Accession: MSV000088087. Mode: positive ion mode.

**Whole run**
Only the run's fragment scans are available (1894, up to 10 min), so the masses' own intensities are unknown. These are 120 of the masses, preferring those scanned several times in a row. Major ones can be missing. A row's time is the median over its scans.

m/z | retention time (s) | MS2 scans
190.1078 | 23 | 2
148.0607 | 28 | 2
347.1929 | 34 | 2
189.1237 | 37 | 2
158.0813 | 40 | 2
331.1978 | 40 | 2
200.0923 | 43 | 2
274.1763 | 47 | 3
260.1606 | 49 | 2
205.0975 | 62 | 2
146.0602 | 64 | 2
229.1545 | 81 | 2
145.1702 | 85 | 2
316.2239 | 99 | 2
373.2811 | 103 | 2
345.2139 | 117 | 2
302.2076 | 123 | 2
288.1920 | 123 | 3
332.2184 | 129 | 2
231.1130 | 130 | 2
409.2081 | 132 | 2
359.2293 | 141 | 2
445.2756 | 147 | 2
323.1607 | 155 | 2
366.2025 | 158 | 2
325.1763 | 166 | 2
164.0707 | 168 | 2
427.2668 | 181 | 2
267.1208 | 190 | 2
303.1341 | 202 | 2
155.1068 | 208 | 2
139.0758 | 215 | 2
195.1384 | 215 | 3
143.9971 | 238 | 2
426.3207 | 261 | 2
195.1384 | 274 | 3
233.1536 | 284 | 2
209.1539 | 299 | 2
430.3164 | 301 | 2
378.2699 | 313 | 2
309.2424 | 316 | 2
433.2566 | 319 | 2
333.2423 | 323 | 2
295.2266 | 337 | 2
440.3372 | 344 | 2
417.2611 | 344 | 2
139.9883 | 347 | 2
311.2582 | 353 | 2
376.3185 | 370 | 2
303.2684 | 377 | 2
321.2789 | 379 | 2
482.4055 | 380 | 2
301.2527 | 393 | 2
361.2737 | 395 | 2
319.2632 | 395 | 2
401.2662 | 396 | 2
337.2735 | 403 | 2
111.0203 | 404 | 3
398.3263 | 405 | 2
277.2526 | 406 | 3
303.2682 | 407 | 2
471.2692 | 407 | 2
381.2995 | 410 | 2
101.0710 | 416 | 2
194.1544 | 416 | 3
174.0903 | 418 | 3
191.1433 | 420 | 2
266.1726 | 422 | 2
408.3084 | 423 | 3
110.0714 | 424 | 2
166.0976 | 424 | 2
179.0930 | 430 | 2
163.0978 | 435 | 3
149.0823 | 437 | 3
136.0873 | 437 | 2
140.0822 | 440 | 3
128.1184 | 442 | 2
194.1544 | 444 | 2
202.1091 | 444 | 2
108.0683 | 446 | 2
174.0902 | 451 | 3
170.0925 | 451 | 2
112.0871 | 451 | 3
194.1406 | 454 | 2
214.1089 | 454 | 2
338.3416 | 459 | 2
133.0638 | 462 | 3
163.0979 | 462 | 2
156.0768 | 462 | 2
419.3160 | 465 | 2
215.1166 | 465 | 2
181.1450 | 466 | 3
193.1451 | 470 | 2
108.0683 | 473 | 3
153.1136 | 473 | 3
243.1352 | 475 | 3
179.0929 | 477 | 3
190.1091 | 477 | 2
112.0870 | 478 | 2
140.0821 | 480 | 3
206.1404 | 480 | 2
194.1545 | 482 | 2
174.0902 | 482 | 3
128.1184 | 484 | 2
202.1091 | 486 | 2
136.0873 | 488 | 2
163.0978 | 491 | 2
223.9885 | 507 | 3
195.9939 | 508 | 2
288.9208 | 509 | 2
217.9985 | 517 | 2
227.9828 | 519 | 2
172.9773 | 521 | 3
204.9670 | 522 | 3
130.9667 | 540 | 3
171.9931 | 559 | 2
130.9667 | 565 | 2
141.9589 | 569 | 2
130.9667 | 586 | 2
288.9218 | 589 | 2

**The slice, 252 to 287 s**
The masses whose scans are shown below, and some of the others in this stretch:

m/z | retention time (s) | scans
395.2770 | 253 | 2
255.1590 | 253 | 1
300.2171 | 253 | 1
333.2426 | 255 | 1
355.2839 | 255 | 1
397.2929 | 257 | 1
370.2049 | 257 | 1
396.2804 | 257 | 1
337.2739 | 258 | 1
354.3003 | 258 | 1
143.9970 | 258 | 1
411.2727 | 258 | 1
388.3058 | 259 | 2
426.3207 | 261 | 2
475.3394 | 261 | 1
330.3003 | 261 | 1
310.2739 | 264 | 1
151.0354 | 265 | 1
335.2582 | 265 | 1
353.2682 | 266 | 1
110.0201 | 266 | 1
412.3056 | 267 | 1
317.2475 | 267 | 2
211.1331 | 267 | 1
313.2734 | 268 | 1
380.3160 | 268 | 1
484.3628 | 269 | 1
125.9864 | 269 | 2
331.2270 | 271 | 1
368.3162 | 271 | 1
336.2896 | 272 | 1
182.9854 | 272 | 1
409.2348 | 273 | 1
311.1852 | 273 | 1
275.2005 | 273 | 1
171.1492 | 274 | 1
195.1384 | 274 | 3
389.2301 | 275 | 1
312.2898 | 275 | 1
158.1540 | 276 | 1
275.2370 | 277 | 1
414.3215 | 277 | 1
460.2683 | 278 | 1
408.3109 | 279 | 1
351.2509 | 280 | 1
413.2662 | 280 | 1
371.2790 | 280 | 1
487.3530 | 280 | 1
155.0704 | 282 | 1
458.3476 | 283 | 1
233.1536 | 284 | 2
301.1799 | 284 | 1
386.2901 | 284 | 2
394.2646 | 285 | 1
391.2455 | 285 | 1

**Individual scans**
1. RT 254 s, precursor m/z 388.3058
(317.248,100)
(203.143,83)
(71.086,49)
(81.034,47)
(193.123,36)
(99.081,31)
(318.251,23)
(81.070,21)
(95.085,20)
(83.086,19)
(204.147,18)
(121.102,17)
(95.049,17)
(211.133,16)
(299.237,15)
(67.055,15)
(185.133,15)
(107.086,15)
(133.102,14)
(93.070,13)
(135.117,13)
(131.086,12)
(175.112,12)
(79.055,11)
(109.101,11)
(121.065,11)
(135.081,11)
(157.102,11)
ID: Ion C21H42NO5+, likely [M+NH4]+ of C21H38O5; structure open. (p = 0.90). Likely class: Fatty Acyls.
Annotated peaks: 317.248 C21H33O2+ | 299.237 C21H31O+ | 211.133 C12H19O3+ | 203.143 C14H19O+ | 193.123 C12H17O2+ | 185.133 C14H17+ | 175.112 C12H15O+ | 157.102 C12H13+ | 135.117 C10H15+ | 135.081 C9H11O+ | 133.102 C10H13+ | 131.086 C10H11+ | 121.102 C9H13+ | 121.065 C8H9O+ | 109.101 C8H13+ | 107.086 C8H11+ | 99.081 C6H11O+ | 95.085 C7H11+ | 95.049 C6H7O+ | 93.070 C7H9+ | 83.086 C6H11+ | 81.070 C6H9+ | 81.034 C5H5O+ | 79.055 C6H7+ | 71.086 C5H11+ | 67.055 C5H7+

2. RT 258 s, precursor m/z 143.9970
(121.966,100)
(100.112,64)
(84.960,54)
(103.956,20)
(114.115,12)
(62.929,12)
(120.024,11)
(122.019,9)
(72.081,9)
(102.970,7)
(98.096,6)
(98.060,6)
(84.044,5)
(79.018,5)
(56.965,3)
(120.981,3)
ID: Not annotated.

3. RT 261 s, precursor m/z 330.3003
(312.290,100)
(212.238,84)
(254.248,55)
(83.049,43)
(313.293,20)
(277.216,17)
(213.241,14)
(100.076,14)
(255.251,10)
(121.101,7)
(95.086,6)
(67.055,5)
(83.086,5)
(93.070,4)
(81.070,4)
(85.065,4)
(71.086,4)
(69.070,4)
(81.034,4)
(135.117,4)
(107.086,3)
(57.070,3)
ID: Ion C19H40NO3+, likely [M+H]+ of C19H39NO3; structure open. (p = 0.95).
Annotated peaks: 312.290 C19H38NO2+ (loss of H2O) | 254.248 C16H32NO+ (loss of C3H8O2) | 212.238 C14H30N+ | 121.101 C9H13+ | 100.076 C5H10NO+ | 95.086 C7H11+ | 93.070 C7H9+ | 85.065 C5H9O+ | 83.086 C6H11+ | 83.049 C5H7O+ | 81.070 C6H9+ | 71.086 C5H11+ | 67.055 C5H7+

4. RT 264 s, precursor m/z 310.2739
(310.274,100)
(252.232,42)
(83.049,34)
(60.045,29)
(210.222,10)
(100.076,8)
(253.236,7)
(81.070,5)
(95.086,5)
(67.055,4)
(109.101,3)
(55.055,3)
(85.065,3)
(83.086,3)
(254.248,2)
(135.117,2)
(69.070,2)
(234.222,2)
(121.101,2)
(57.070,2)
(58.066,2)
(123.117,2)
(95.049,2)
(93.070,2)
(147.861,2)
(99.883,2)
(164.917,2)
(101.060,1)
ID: Ion formula C19H36NO2+; adduct and structure open. (p = 0.96).
Annotated peaks: 310.274 precursor | 254.248 C16H32NO+ (loss of C3H4O) | 252.232 C16H30NO+ (loss of C3H6O) | 234.222 C16H28N+ (loss of C3H8O2) | 210.222 C14H28N+ | 135.117 C10H15+ | 123.117 C9H15+ | 121.101 C9H13+ | 109.101 C8H13+ | 100.076 C5H10NO+ | 95.086 C7H11+ | 95.049 C6H7O+ | 93.070 C7H9+ | 85.065 C5H9O+ | 83.086 C6H11+ | 83.049 C5H7O+ | 81.070 C6H9+ | 69.070 C5H9+ | 67.055 C5H7+ | 60.045 C2H6NO+ | 58.066 C3H8N+ | 57.070 C4H9+ | 55.055 C4H7+

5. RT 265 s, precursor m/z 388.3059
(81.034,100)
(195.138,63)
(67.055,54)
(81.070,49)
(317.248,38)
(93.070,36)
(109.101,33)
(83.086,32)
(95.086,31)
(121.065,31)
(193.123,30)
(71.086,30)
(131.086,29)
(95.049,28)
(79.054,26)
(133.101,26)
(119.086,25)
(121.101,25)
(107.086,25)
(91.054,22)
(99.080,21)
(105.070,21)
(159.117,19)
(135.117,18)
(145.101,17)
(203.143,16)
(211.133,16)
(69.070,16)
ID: Ion formula C21H42NO5+; adduct and structure open. (p = 0.96). Likely class: Fatty Acyls.
Annotated peaks: 317.248 C21H33O2+ | 211.133 C12H19O3+ | 203.143 C14H19O+ | 195.138 C12H19O2+ | 193.123 C12H17O2+ | 159.117 C12H15+ | 145.101 C11H13+ | 135.117 C10H15+ | 133.101 C10H13+ | 131.086 C10H11+ | 121.101 C9H13+ | 121.065 C8H9O+ | 119.086 C9H11+ | 109.101 C8H13+ | 107.086 C8H11+ | 105.070 C8H9+ | 99.080 C6H11O+ | 95.086 C7H11+ | 95.049 C6H7O+ | 93.070 C7H9+ | 91.054 C7H7+ | 83.086 C6H11+ | 81.070 C6H9+ | 81.034 C5H5O+ | 79.054 C6H7+ | 71.086 C5H11+ | 69.070 C5H9+ | 67.055 C5H7+

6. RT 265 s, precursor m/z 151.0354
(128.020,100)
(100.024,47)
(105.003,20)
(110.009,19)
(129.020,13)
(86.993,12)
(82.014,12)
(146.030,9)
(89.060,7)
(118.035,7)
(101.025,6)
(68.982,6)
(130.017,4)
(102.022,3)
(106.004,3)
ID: Reads as magnesium adduct ion (MgC5H7N2O2+). (p = 0.79)

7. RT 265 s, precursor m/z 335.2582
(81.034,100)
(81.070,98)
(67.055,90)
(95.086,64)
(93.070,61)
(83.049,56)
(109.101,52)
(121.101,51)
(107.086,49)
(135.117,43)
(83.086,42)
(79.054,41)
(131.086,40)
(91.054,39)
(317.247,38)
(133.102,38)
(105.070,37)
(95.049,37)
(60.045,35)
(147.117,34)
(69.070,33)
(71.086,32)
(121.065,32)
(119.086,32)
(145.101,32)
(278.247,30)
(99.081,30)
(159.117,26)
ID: Ion formula C21H35O3+; adduct and structure open. (p = 0.99).
Annotated peaks: 317.247 C21H33O2+ (loss of H2O) | 159.117 C12H15+ | 147.117 C11H15+ | 145.101 C11H13+ | 135.117 C10H15+ | 133.102 C10H13+ | 131.086 C10H11+ | 121.101 C9H13+ | 121.065 C8H9O+ | 119.086 C9H11+ | 109.101 C8H13+ | 107.086 C8H11+ | 105.070 C8H9+ | 99.081 C6H11O+ | 95.086 C7H11+ | 95.049 C6H7O+ | 93.070 C7H9+ | 91.054 C7H7+ | 83.086 C6H11+ | 83.049 C5H7O+ | 81.070 C6H9+ | 81.034 C5H5O+ | 79.054 C6H7+ | 71.086 C5H11+ | 69.070 C5H9+ | 67.055 C5H7+

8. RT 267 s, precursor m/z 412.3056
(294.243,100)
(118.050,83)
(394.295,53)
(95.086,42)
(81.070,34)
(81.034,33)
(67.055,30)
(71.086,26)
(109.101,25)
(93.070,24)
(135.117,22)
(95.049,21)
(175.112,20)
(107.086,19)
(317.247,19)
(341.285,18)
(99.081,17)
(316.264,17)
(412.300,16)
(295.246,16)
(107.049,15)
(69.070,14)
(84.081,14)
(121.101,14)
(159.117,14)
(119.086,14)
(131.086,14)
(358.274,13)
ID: Ion C23H42NO5+, likely [M+H]+ of C23H41NO5; structure open. (p = 0.84).
Annotated peaks: 394.295 C23H40NO4+ (loss of H2O) | 358.274 C23H36NO2+ (loss of 3 H2O) | 317.247 C21H33O2+ | 316.264 C21H34NO+ | 294.243 C18H32NO2+ | 175.112 C12H15O+ | 159.117 C12H15+ | 135.117 C10H15+ | 131.086 C10H11+ | 121.101 C9H13+ | 119.086 C9H11+ | 118.050 C4H8NO3+ | 109.101 C8H13+ | 107.086 C8H11+ | 107.049 C7H7O+ | 99.081 C6H11O+ | 95.086 C7H11+ | 95.049 C6H7O+ | 93.070 C7H9+ | 84.081 C5H10N+ | 81.070 C6H9+ | 81.034 C5H5O+ | 71.086 C5H11+ | 69.070 C5H9+ | 67.055 C5H7+

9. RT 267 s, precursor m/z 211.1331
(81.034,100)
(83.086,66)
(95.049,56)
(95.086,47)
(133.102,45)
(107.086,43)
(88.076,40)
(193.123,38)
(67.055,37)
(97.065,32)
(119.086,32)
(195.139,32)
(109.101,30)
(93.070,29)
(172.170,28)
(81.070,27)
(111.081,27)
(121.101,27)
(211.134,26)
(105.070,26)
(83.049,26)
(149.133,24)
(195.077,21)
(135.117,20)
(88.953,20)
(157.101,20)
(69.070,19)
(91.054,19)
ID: Ion formula C12H19O3+; adduct and structure open. (p = 1.00).
Structure candidates for C12H18O3 [M+H]+, most likely first: 2-furan-octanoic acid, O=C(O)CCCCCCCc1ccco1, p=28% | not listed, p=72%
Annotated peaks: 211.134 precursor | 193.123 C12H17O2+ (loss of H2O) | 157.101 C12H13+ (loss of 3 H2O) | 149.133 C11H17+ (loss of CH2O3) | 135.117 C10H15+ (loss of C2H4O3) | 133.102 C10H13+ (loss of C2H6O3) | 121.101 C9H13+ (loss of C3H6O3) | 119.086 C9H11+ (loss of C3H8O3) | 111.081 C7H11O+ | 109.101 C8H13+ | 107.086 C8H11+ | 105.070 C8H9+ | 97.065 C6H9O+ | 95.086 C7H11+ | 95.049 C6H7O+ | 93.070 C7H9+ | 91.054 C7H7+ | 83.086 C6H11+ | 83.049 C5H7O+ | 81.070 C6H9+ | 81.034 C5H5O+ | 69.070 C5H9+ | 67.055 C5H7+

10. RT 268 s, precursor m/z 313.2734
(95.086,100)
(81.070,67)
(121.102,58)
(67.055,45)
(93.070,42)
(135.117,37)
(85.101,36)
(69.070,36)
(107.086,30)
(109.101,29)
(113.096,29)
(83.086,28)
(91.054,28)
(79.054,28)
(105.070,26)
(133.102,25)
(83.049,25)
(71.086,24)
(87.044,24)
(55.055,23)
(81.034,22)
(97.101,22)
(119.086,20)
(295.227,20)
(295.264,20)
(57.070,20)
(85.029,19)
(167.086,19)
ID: A weak lead: FA 18:1;O methyl ester, C19H36O3, [M+H]+. (p = 0.81).
Annotated peaks: 295.264 C19H35O2+ (loss of H2O) | 135.117 C10H15+ | 133.102 C10H13+ | 121.102 C9H13+ | 119.086 C9H11+ | 113.096 C7H13O+ | 109.101 C8H13+ | 107.086 C8H11+ | 105.070 C8H9+ | 97.101 C7H13+ | 95.086 C7H11+ | 93.070 C7H9+ | 91.054 C7H7+ | 87.044 C4H7O2+ | 85.101 C6H13+ | 85.029 C4H5O2+ | 83.086 C6H11+ | 83.049 C5H7O+ | 81.070 C6H9+ | 81.034 C5H5O+ | 79.054 C6H7+ | 71.086 C5H11+ | 69.070 C5H9+ | 67.055 C5H7+ | 57.070 C4H9+ | 55.055 C4H7+

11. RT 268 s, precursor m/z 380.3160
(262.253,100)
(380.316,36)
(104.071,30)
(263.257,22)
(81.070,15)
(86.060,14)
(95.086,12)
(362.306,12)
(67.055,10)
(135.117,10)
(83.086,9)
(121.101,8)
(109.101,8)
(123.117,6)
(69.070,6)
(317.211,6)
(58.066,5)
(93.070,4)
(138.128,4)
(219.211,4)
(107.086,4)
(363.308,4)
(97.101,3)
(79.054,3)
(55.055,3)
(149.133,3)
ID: Ion formula C23H42NO3+; adduct and structure open. (p = 0.92).
Annotated peaks: 380.316 precursor | 362.306 C23H40NO2+ (loss of H2O) | 262.253 C18H32N+ | 219.211 C16H27+ | 138.128 C9H16N+ | 135.117 C10H15+ | 123.117 C9H15+ | 121.101 C9H13+ | 109.101 C8H13+ | 104.071 C4H10NO2+ | 95.086 C7H11+ | 93.070 C7H9+ | 86.060 C4H8NO+ | 83.086 C6H11+ | 81.070 C6H9+ | 69.070 C5H9+ | 67.055 C5H7+ | 58.066 C3H8N+

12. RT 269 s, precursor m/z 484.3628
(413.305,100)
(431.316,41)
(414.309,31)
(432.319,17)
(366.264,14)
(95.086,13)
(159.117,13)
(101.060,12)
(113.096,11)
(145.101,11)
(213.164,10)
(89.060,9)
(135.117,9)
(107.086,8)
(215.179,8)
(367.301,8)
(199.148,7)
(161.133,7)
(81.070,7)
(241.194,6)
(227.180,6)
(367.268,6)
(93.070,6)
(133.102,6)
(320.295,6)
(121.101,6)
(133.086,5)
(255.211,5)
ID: Ion C27H50NO6+, likely [M+NH4]+ of C27H46O6; structure open. (p = 0.95).
Structure candidates for C27H46O6 [M+NH4]+, most likely first: CC(CCC(O)C(C)C(=O)O)C1CCC2C3C(O)CC4CC(O)CCC4(C)C3CC(O)C12C, p=13% | CC(CCCC(C)(O)C(=O)O)C1CCC2C3C(O)CC4CC(O)CCC4(C)C3CC(O)C12C, p=11% | CC(CCC(O)C(C)C(=O)O)C1C(O)CC2C3C(O)CC4CC(O)CCC4(C)C3CCC21C, p=3% | not listed, p=73%
Annotated peaks: 431.316 C27H43O4+ (loss of 2 H2O + NH3) | 413.305 C27H41O3+ | 367.301 C26H39O+ | 366.264 C21H36NO4+ | 320.295 C21H38NO+ | 255.211 C19H27+ | 227.180 C17H23+ | 215.179 C16H23+ | 213.164 C16H21+ | 199.148 C15H19+ | 161.133 C12H17+ | 159.117 C12H15+ | 145.101 C11H13+ | 135.117 C10H15+ | 133.102 C10H13+ | 121.101 C9H13+ | 113.096 C7H13O+ | 107.086 C8H11+ | 101.060 C5H9O2+ | 95.086 C7H11+ | 93.070 C7H9+ | 81.070 C6H9+

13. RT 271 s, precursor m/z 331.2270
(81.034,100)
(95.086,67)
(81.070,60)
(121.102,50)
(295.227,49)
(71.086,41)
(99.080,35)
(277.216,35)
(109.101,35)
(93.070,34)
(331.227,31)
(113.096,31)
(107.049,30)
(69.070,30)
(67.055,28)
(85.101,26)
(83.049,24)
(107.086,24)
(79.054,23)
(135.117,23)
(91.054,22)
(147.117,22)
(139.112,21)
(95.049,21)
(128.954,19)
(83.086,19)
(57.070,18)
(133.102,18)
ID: Ion formula C21H31O3+; adduct and structure open. (p = 1.00).
Annotated peaks: 331.227 precursor | 277.216 C18H29O2+ (loss of C3H2O) | 147.117 C11H15+ | 139.112 C9H15O+ | 135.117 C10H15+ | 133.102 C10H13+ | 121.102 C9H13+ | 113.096 C7H13O+ | 109.101 C8H13+ | 107.086 C8H11+ | 107.049 C7H7O+ | 99.080 C6H11O+ | 95.086 C7H11+ | 95.049 C6H7O+ | 93.070 C7H9+ | 91.054 C7H7+ | 85.101 C6H13+ | 83.086 C6H11+ | 83.049 C5H7O+ | 81.070 C6H9+ | 81.034 C5H5O+ | 79.054 C6H7+ | 71.086 C5H11+ | 69.070 C5H9+ | 67.055 C5H7+ | 57.070 C4H9+

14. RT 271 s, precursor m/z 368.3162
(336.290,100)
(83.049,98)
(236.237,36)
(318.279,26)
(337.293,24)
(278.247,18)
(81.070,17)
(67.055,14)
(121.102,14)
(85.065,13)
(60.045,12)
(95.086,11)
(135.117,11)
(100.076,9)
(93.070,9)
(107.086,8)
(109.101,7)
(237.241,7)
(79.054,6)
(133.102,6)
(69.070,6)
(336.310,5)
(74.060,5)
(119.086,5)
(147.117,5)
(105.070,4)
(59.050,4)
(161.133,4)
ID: Ion C22H42NO3+, likely [M+H]+ of C22H41NO3; structure open. (p = 0.94).
Annotated peaks: 336.290 C21H38NO2+ (loss of CH4O) | 318.279 C21H36NO+ | 278.247 C18H32NO+ (loss of C4H10O2) | 236.237 C16H30N+ | 161.133 C12H17+ | 147.117 C11H15+ | 135.117 C10H15+ | 133.102 C10H13+ | 121.102 C9H13+ | 119.086 C9H11+ | 109.101 C8H13+ | 107.086 C8H11+ | 105.070 C8H9+ | 100.076 C5H10NO+ | 95.086 C7H11+ | 93.070 C7H9+ | 85.065 C5H9O+ | 83.049 C5H7O+ | 81.070 C6H9+ | 79.054 C6H7+ | 74.060 C3H8NO+ | 69.070 C5H9+ | 67.055 C5H7+ | 60.045 C2H6NO+ | 59.050 C3H7O+

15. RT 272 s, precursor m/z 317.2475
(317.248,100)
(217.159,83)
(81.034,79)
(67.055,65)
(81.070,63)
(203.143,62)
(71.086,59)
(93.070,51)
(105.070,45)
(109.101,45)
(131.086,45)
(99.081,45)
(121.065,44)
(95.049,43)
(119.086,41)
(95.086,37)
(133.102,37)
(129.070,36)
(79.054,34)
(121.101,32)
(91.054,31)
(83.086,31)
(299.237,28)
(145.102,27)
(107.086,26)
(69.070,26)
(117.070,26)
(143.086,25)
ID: Ion formula C21H33O2+; adduct and structure open. (p = 1.00).
Annotated peaks: 317.248 precursor | 299.237 C21H31O+ (loss of H2O) | 217.159 C15H21O+ | 203.143 C14H19O+ | 145.102 C11H13+ | 143.086 C11H11+ | 133.102 C10H13+ | 131.086 C10H11+ | 129.070 C10H9+ | 121.101 C9H13+ | 121.065 C8H9O+ | 119.086 C9H11+ | 117.070 C9H9+ | 109.101 C8H13+ | 107.086 C8H11+ | 105.070 C8H9+ | 99.081 C6H11O+ | 95.086 C7H11+ | 95.049 C6H7O+ | 93.070 C7H9+ | 91.054 C7H7+ | 83.086 C6H11+ | 81.070 C6H9+ | 81.034 C5H5O+ | 79.054 C6H7+ | 71.086 C5H11+ | 69.070 C5H9+ | 67.055 C5H7+

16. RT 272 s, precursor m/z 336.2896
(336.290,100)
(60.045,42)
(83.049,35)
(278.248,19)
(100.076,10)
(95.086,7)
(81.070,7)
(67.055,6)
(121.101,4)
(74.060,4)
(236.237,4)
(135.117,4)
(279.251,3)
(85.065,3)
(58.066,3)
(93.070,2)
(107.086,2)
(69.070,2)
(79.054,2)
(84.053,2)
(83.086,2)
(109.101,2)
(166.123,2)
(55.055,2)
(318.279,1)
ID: Ion formula C21H38NO2+; adduct and structure open. (p = 0.99).
Annotated peaks: 336.290 precursor | 278.248 C18H32NO+ (loss of C3H6O) | 236.237 C16H30N+ | 166.123 C10H16NO+ | 135.117 C10H15+ | 121.101 C9H13+ | 109.101 C8H13+ | 107.086 C8H11+ | 100.076 C5H10NO+ | 95.086 C7H11+ | 93.070 C7H9+ | 85.065 C5H9O+ | 83.086 C6H11+ | 83.049 C5H7O+ | 81.070 C6H9+ | 79.054 C6H7+ | 74.060 C3H8NO+ | 69.070 C5H9+ | 67.055 C5H7+ | 60.045 C2H6NO+ | 58.066 C3H8N+

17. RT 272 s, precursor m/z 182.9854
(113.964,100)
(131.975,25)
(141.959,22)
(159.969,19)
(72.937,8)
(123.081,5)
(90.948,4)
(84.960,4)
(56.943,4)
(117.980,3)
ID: Likely inorganic or metal-containing ion. (p = 0.80)

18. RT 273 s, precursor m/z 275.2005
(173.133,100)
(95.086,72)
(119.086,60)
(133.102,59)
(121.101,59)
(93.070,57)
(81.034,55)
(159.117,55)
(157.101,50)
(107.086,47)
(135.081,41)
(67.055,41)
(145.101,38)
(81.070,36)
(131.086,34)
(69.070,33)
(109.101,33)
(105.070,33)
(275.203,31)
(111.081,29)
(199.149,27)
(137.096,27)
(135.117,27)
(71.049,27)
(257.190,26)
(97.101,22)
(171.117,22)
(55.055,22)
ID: Ion formula C18H27O2+; adduct and structure open. (p = 1.00).
Annotated peaks: 275.203 precursor | 257.190 C18H25O+ (loss of H2O) | 199.149 C15H19+ (loss of C3H8O2) | 173.133 C13H17+ | 171.117 C13H15+ | 159.117 C12H15+ | 157.101 C12H13+ | 145.101 C11H13+ | 137.096 C9H13O+ | 135.117 C10H15+ | 135.081 C9H11O+ | 133.102 C10H13+ | 131.086 C10H11+ | 121.101 C9H13+ | 119.086 C9H11+ | 111.081 C7H11O+ | 109.101 C8H13+ | 107.086 C8H11+ | 105.070 C8H9+ | 97.101 C7H13+ | 95.086 C7H11+ | 93.070 C7H9+ | 81.070 C6H9+ | 81.034 C5H5O+ | 71.049 C4H7O+ | 69.070 C5H9+ | 67.055 C5H7+ | 55.055 C4H7+

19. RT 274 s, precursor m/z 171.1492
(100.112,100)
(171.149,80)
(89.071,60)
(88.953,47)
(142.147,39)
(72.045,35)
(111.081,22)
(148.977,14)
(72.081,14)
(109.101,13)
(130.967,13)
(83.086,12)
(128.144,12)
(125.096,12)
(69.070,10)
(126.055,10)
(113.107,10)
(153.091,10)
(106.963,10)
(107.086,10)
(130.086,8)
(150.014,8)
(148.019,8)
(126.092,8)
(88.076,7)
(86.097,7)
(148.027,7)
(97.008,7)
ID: Ion C9H19N2O+, likely [M+H]+ of C9H18N2O; structure open. (p = 0.82).
Annotated peaks: 171.149 precursor | 128.144 C8H18N+ (loss of HNCO) | 126.092 C7H12NO+ (loss of C2H7N) | 125.096 C8H13O+ (loss of CH6N2) | 113.107 C6H13N2+ (loss of C3H6O) | 111.081 C7H11O+ (loss of C2H8N2) | 109.101 C8H13+ (loss of CH6N2O) | 107.086 C8H11+ | 100.112 C6H14N+ (loss of C3H5NO) | 89.071 C3H9N2O+ (loss of C6H10) | 88.076 C4H10NO+ (loss of C5H9N) | 86.097 C5H12N+ (loss of C4H7NO) | 83.086 C6H11+ (loss of C3H8N2O) | 72.081 C4H10N+ (loss of C5H9NO) | 72.045 C3H6NO+ (loss of C6H13N) | 69.070 C5H9+

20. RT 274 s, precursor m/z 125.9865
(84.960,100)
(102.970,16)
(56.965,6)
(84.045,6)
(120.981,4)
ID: Reads as calcium adduct ion (CaC3H4NO2+). (p = 0.65)

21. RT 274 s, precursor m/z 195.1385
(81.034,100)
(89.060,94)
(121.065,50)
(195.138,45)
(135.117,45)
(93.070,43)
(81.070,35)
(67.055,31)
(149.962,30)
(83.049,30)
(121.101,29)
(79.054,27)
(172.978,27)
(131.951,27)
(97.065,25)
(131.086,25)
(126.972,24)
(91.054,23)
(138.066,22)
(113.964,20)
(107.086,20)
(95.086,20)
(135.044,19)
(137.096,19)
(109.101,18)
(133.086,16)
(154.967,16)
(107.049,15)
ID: Ion C12H19O2+, likely [M+H]+ of C12H18O2; structure open. (p = 0.74).
Annotated peaks: 195.138 precursor | 137.096 C9H13O+ (loss of C3H6O) | 135.117 C10H15+ (loss of C2H4O2) | 131.086 C10H11+ | 121.101 C9H13+ (loss of C3H6O2) | 121.065 C8H9O+ (loss of C4H10O) | 109.101 C8H13+ (loss of C4H6O2) | 107.086 C8H11+ (loss of C4H8O2) | 107.049 C7H7O+ (loss of C5H12O) | 97.065 C6H9O+ (loss of C6H10O) | 95.086 C7H11+ | 93.070 C7H9+ | 91.054 C7H7+ | 83.049 C5H7O+ | 81.070 C6H9+ | 81.034 C5H5O+ | 79.054 C6H7+ | 67.055 C5H7+

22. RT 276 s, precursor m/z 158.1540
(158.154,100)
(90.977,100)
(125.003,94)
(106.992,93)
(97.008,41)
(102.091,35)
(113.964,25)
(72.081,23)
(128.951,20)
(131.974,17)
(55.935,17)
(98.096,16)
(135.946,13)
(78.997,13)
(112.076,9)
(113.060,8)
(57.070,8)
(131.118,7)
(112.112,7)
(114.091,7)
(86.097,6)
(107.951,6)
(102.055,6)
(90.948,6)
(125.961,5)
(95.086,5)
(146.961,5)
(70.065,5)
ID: Ion formula probably C9H20NO+. Some main peaks are unassigned, so the spectrum may be mixed.

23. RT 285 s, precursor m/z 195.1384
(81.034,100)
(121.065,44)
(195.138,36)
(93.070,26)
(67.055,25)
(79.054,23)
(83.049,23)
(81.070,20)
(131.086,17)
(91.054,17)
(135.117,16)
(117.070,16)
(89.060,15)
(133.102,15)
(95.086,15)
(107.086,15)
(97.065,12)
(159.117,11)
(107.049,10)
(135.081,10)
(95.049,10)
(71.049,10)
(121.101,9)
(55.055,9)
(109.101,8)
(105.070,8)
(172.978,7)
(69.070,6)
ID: Ion formula C12H19O2+; adduct and structure open. (p = 1.00).
Annotated peaks: 195.138 precursor | 159.117 C12H15+ (loss of 2 H2O) | 135.117 C10H15+ (loss of C2H4O2) | 135.081 C9H11O+ (loss of C3H8O) | 133.102 C10H13+ (loss of C2H6O2) | 131.086 C10H11+ | 121.101 C9H13+ (loss of C3H6O2) | 121.065 C8H9O+ (loss of C4H10O) | 117.070 C9H9+ | 109.101 C8H13+ (loss of C4H6O2) | 107.086 C8H11+ (loss of C4H8O2) | 107.049 C7H7O+ (loss of C5H12O) | 105.070 C8H9+ (loss of C4H10O2) | 97.065 C6H9O+ (loss of C6H10O) | 95.086 C7H11+ | 95.049 C6H7O+ | 93.070 C7H9+ | 91.054 C7H7+ | 83.049 C5H7O+ | 81.070 C6H9+ | 81.034 C5H5O+ | 79.054 C6H7+ | 71.049 C4H7O+ | 69.070 C5H9+ | 67.055 C5H7+ | 55.055 C4H7+

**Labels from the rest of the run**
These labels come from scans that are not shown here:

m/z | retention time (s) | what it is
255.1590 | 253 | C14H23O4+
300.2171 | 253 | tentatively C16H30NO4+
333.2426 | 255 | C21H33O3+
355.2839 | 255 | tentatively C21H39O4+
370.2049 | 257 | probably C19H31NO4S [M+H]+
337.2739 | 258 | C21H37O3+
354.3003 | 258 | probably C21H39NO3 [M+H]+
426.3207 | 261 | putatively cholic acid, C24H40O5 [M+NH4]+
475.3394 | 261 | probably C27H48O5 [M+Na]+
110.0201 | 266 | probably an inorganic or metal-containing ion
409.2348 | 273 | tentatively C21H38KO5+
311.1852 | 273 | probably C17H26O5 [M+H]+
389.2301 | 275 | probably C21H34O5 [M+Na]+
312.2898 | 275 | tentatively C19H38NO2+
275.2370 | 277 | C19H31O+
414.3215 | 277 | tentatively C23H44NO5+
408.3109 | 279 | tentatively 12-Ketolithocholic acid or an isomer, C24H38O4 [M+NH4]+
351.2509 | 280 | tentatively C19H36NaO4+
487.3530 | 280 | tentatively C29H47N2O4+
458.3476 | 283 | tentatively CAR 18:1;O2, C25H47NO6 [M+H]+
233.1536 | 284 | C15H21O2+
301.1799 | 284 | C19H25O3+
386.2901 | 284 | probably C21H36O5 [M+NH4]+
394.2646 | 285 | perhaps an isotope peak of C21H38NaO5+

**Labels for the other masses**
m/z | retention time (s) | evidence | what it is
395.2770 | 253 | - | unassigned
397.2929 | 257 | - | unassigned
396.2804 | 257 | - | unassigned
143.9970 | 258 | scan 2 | unassigned
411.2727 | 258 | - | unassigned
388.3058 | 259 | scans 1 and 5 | probably C21H38O5 [M+NH4]+
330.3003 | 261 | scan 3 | probably C19H39NO3 [M+H]+
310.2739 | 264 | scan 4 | C19H36NO2+
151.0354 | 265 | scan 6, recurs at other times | probably a magnesium adduct ion (perhaps background, or a peak's tail)
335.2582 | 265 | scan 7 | C21H35O3+
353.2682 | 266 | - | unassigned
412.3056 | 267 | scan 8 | probably C23H41NO5 [M+H]+
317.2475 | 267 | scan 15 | C21H33O2+
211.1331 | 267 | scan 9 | C12H19O3+
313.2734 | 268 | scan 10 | tentatively FA 18:1;O methyl ester, C19H36O3 [M+H]+
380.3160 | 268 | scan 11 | C23H42NO3+
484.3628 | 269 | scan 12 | probably C27H46O6 [M+NH4]+
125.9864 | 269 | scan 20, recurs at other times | probably a calcium adduct ion (perhaps background, or a peak's tail)
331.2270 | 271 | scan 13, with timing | probably [M+H-2H2O]+ of the molecule that gives 389.2301 (C21H34O5)
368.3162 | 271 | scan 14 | probably C22H41NO3 [M+H]+
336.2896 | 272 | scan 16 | C21H38NO2+
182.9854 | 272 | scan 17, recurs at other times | probably an inorganic or metal-containing ion (perhaps background, or a peak's tail)
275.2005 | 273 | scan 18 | C18H27O2+
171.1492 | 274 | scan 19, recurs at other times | probably C9H18N2O [M+H]+ (perhaps background, or a peak's tail)
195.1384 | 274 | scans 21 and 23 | probably C12H18O2 [M+H]+
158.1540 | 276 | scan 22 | tentatively C9H20NO+ (the spectrum may be mixed)
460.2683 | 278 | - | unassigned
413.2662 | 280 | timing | probably [M+Na]+ of the molecule that gives 408.3109 (tentatively 12-Ketolithocholic acid or an isomer)
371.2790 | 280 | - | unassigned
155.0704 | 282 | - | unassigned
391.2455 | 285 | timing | probably [M+Na]+ of the molecule that gives 386.2901 (C21H36O5)

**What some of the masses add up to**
- At 275 s, 2 masses probably come from one molecule, C21H34O5: 389.2301 [M+Na]+ and 331.2270 [M+H-2H2O]+.
- At 279 s, 2 masses probably come from one molecule, tentatively 12-Ketolithocholic acid or an isomer (C24H38O4): 408.3109 [M+NH4]+ and 413.2662 [M+Na]+.
- At 284 s, 2 masses probably come from one molecule, C21H36O5: 386.2901 [M+NH4]+ and 391.2455 [M+Na]+.